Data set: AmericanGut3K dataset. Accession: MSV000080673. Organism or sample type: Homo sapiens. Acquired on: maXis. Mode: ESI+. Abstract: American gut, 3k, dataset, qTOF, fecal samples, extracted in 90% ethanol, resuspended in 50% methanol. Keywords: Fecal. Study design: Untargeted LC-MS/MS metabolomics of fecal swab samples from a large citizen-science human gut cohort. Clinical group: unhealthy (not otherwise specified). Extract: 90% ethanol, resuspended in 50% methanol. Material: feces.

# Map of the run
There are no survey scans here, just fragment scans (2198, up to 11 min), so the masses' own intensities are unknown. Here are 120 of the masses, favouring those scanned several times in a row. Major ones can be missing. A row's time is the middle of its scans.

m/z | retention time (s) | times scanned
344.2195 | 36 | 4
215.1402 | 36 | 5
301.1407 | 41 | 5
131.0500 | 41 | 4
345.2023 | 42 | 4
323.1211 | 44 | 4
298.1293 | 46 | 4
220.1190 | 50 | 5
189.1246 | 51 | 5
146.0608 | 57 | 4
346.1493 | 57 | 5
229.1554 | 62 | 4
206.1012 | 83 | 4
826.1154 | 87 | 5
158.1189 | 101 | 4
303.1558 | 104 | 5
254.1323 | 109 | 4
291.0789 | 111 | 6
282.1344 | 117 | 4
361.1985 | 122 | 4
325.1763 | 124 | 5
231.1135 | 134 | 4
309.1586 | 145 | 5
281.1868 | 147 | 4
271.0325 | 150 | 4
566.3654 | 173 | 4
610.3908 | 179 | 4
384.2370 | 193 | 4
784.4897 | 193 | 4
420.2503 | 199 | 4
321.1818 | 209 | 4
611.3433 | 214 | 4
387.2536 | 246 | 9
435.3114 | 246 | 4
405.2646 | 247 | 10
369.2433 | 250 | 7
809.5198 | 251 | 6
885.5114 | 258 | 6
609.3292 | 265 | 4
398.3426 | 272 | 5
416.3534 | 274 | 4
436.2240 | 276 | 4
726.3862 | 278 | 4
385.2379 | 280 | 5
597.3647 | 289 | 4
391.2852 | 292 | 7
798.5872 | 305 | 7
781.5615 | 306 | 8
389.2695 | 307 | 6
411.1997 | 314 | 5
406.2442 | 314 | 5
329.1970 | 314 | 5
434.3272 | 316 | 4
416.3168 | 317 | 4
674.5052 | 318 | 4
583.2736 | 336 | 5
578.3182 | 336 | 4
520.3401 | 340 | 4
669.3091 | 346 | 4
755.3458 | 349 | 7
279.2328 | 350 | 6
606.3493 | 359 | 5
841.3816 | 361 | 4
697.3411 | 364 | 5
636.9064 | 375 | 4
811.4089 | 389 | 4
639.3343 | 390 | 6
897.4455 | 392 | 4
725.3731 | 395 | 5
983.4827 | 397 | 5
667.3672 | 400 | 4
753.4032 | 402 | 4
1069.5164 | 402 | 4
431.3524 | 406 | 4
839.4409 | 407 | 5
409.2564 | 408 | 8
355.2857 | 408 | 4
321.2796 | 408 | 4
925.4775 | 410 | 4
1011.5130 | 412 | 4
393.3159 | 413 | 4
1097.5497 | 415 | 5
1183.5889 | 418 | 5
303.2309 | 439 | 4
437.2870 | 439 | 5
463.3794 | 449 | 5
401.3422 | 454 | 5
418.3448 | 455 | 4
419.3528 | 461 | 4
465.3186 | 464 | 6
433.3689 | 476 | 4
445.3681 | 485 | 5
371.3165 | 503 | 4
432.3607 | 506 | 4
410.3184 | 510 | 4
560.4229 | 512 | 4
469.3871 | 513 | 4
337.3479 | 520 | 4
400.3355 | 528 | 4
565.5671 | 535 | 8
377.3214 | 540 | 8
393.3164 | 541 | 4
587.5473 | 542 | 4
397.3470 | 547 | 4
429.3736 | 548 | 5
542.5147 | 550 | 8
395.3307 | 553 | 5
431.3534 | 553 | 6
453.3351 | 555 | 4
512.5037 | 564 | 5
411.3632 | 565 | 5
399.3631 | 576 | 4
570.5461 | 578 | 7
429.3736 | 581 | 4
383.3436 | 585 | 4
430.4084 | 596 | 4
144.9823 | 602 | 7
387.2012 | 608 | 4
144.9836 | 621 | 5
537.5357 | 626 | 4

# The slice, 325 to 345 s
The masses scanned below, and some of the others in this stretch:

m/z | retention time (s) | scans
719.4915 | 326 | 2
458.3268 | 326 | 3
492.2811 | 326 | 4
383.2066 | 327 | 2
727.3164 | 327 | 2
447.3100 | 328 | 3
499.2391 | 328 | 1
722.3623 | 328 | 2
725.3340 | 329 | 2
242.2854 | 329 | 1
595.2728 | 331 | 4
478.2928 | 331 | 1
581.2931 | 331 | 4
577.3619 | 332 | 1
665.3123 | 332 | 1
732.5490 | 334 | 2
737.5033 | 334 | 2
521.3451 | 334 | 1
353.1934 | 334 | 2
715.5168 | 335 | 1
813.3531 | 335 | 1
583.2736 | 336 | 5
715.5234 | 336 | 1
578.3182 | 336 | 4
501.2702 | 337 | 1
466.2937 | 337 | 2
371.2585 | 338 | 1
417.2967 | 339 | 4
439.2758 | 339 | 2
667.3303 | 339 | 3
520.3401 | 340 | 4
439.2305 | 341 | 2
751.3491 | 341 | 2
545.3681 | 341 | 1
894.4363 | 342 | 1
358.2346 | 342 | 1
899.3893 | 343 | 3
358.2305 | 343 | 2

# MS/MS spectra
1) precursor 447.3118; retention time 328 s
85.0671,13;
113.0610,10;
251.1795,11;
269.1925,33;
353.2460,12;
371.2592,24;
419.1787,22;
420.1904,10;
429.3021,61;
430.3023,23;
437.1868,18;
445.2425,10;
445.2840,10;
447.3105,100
Peaks explained: 429.3021 C27H41O4+, 269.1925 C19H25O+. Likely formula C27H42O5 ([M+H]+, ion C27H43O5+).
Structure candidates for C27H42O5 [M+H]+, most likely first: CC1CCC2(OC1)OC1CC3C4CCC5CC(O)CCC5(C)C4C(=O)C(O)C3(C)C1C2C (0.31); CC1CCC2(OC1)OC1CC3C4CCC5CC(=O)C(O)CC5(C)C4CC(O)C3(C)C1C2C (0.08); CC1CCC2(OC1)OC1CC3C4C(O)CC5CC(O)CCC5(C)C4CC(=O)C3(C)C1C2C (0.04); none of these (0.57)

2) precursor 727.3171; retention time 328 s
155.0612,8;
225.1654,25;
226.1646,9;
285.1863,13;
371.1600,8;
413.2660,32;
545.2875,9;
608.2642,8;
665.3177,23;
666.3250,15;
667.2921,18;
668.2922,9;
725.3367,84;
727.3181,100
Ion formula probably C33H52NaO16+. This ion alone may not settle the call.

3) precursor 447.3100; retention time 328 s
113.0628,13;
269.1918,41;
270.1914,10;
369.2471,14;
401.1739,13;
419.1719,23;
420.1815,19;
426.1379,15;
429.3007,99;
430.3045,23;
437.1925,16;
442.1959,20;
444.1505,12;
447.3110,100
Fragments: 429.3007 C27H41O4+, 269.1918 C19H25O+. Ion formula probably C27H43O5+.

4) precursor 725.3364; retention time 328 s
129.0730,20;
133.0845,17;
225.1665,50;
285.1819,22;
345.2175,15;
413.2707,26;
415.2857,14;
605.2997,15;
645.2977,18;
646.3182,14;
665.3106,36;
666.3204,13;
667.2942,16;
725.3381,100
Ion formula probably C34H54NaO15+. A better scan would help confirm this.

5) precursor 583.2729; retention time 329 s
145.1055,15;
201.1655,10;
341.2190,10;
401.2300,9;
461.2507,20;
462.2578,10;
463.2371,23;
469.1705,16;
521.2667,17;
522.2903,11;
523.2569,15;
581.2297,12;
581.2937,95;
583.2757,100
Ion formula probably C27H44NaO12+. A better scan would help confirm this.

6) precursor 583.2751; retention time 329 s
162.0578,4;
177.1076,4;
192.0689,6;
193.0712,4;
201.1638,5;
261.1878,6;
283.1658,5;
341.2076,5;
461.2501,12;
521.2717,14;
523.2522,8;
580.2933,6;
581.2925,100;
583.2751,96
Ion formula probably C27H44NaO12+. A better scan would help confirm this.

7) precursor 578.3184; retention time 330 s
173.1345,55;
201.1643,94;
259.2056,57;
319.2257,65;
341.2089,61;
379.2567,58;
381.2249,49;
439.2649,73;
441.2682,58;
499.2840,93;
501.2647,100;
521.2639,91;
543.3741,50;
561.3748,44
Ion formula probably C27H48NO12+. A better scan would help confirm this.

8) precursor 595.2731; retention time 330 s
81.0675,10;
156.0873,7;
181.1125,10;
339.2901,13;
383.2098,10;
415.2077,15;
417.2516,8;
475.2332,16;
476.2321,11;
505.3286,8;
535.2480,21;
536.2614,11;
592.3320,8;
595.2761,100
Ion formula probably C28H44NaO12+. A better scan would help confirm this.

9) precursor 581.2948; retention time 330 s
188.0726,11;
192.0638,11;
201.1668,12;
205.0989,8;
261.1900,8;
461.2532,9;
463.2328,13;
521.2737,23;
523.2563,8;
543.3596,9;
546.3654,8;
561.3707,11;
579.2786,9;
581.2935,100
Ion formula probably C28H46NaO11+.

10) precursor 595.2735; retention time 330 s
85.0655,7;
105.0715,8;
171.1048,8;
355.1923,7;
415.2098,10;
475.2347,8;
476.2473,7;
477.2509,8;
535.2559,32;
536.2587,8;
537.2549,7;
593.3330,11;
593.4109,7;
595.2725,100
Ion formula probably C28H44NaO12+. A better scan would help confirm this.

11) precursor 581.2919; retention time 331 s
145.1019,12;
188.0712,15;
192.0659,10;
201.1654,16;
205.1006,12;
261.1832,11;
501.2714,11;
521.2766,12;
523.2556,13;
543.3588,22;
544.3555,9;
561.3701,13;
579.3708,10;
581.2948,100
Ion formula probably C28H46NaO11+. A better scan would help confirm this.

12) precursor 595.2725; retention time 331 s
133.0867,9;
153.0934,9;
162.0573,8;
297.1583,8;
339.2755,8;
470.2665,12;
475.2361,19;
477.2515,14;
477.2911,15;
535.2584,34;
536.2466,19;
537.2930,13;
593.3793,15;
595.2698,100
Unassigned.

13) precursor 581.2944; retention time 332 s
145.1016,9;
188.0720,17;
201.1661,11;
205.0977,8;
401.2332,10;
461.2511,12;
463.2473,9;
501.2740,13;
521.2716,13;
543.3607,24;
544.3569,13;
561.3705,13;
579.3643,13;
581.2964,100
Ion formula probably C28H46NaO11+.

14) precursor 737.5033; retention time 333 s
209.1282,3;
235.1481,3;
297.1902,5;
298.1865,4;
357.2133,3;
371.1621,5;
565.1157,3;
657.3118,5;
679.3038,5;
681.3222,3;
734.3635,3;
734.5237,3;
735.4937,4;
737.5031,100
The ion is C36H74NaO13+. This ion alone may not settle the call.

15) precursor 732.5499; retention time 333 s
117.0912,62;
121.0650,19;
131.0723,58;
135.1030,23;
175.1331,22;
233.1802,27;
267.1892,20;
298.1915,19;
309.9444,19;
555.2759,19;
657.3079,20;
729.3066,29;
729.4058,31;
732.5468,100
Ion formula probably C36H78NO13+. A better scan would help confirm this.

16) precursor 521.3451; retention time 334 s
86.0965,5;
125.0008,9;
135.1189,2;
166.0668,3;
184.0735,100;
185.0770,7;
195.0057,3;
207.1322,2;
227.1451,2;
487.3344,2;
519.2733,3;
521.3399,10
A weak lead: LPC 18:2, C26H50NO7P, [M+H]+. What was isolated is the M+1 isotope of that ion.

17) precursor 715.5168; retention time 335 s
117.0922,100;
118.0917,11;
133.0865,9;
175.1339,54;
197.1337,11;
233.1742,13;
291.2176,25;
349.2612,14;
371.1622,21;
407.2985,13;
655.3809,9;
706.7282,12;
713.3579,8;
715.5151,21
Tentatively PPG (12), CC(O)COC(C)COC(C)COC(C)COC(C)COC(C)COC(C)COC(C)COC(C)COC(C)COC(C)COC(C)CO or a related isomer (C36H74O13, [M+H]+). A better scan would help confirm this.
Structure candidates for C36H74O13 [M+H]+, most likely first: PPG (12), CC(O)COC(C)COC(C)COC(C)COC(C)COC(C)COC(C)COC(C)COC(C)COC(C)COC(C)COC(C)CO (0.35); none of these (0.65)

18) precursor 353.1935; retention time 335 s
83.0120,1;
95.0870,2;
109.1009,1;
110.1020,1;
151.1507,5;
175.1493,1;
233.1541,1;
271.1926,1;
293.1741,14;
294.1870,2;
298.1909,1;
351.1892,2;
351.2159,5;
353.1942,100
Fragments: 293.1741 C15H26NaO4+, 95.0870 C7H11+. Ion formula probably C17H30NaO6+.

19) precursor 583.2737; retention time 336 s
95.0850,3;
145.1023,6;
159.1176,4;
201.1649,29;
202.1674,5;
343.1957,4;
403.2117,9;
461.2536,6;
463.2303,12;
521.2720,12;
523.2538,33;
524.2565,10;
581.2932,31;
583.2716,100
Ion formula probably C27H44NaO12+. A better scan would help confirm this.

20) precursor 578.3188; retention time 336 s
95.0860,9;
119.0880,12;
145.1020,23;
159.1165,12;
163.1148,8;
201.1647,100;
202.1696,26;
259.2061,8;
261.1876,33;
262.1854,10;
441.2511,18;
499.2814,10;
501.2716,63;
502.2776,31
Ion formula probably C27H48NO12+.

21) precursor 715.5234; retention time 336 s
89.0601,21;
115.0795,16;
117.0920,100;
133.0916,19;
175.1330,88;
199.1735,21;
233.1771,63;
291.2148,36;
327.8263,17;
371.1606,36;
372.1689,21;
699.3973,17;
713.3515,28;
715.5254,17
Assigned ions: 233.1771 C12H25O4+, 175.1330 C9H19O3+, 117.0920 C6H13O2+, 89.0601 C4H9O2+. Ion formula probably C36H75O13+.

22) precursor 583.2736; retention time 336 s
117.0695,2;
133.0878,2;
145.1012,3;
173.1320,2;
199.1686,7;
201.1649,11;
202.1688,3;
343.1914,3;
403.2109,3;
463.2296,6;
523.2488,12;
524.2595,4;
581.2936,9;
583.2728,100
Ion formula probably C27H44NaO12+. A better scan would help confirm this.

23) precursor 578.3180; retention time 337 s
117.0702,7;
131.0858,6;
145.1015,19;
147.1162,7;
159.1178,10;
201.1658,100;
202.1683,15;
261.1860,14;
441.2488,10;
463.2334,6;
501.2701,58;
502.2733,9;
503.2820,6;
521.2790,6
Ion formula probably C27H48NO12+.

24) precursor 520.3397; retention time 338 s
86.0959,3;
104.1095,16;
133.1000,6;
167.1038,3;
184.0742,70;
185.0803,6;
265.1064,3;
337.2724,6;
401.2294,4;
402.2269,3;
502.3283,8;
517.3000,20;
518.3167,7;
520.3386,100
A weak lead: LPC 18:2, C26H50NO7P, [M+H]+.

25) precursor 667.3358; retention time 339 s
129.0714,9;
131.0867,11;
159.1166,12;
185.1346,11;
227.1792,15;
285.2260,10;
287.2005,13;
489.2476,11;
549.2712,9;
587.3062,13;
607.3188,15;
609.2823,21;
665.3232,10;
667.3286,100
Ion formula probably C32H52NaO13+. A better scan would help confirm this.

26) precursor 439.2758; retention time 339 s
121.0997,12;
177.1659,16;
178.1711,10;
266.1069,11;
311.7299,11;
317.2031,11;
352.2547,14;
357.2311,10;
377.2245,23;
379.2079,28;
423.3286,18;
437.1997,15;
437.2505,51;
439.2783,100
Unknown.

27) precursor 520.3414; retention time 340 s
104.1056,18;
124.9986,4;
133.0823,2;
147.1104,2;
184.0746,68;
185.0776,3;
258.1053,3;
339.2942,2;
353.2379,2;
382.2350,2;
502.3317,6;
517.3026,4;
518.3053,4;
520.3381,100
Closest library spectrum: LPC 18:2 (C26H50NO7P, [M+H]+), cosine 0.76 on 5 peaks; too weak to name it.

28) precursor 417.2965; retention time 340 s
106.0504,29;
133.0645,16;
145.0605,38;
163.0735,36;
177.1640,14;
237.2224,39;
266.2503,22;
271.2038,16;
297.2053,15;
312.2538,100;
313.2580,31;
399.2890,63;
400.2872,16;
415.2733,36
Ion formula probably C21H41N2O6+.

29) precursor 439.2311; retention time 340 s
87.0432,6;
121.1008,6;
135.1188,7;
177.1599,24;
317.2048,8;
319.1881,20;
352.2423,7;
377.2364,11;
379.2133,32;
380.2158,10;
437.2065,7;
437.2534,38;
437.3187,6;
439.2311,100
Ion formula probably C21H36NaO8+.

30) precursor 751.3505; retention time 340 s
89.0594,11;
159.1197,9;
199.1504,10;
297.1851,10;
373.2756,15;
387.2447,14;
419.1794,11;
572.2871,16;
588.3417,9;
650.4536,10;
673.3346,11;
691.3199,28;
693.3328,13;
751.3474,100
Small ions: 89.0594 C4H9O2+.

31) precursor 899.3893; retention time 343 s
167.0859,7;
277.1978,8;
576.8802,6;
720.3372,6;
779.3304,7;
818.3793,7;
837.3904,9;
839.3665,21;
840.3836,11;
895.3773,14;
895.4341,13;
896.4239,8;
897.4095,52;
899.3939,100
Ion formula probably C41H64NaO20+. A better scan would help confirm this.

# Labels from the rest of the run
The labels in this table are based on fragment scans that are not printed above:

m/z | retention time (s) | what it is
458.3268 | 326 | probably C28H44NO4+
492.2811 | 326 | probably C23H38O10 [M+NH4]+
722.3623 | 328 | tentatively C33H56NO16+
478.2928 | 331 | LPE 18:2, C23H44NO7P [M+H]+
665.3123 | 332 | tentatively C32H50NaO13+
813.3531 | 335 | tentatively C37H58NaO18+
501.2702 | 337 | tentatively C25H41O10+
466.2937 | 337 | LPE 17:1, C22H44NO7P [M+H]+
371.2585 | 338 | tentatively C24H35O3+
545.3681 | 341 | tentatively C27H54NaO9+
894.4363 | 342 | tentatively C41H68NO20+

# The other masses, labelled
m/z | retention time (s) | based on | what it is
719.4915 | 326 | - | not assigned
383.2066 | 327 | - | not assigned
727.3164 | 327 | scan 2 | tentatively C33H52NaO16+
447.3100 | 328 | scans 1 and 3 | probably C27H42O5 [M+H]+
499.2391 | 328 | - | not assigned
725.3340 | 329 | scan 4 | tentatively C34H54NaO15+
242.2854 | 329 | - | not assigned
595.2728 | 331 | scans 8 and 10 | tentatively C28H44NaO12+
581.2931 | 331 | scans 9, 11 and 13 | tentatively C28H46NaO11+
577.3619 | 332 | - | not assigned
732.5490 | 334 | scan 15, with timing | probably [M+NH4]+ of the molecule that gives 715.5168 (tentatively PPG (12) or an isomer), usually a lab contaminant
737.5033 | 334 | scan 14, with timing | probably [M+Na]+ of the molecule that gives 715.5168 (tentatively PPG (12) or an isomer), usually a lab contaminant
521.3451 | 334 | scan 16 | perhaps an isotope peak of C26H51NO7P+
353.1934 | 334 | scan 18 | tentatively C17H30NaO6+
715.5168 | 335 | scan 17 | tentatively PPG (12) or an isomer, C36H74O13 [M+H]+, usually a lab contaminant
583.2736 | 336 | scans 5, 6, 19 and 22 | tentatively C27H44NaO12+
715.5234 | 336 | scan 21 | tentatively C36H75O13+
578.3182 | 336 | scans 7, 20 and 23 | tentatively C27H48NO12+
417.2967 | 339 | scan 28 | tentatively C21H41N2O6+
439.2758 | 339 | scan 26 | not assigned
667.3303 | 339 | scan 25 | tentatively C32H52NaO13+
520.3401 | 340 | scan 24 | tentatively LPC 18:2, C26H50NO7P [M+H]+
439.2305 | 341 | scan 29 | tentatively C21H36NaO8+
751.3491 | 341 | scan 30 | not assigned
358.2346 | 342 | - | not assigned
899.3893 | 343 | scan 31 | tentatively C41H64NaO20+
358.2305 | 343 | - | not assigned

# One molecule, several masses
- At 335 s, 3 masses probably come from one molecule, tentatively PPG (12) or an isomer (C36H74O13), usually a lab contaminant: 715.5168 [M+H]+, 737.5033 [M+Na]+ and 732.5490 [M+NH4]+.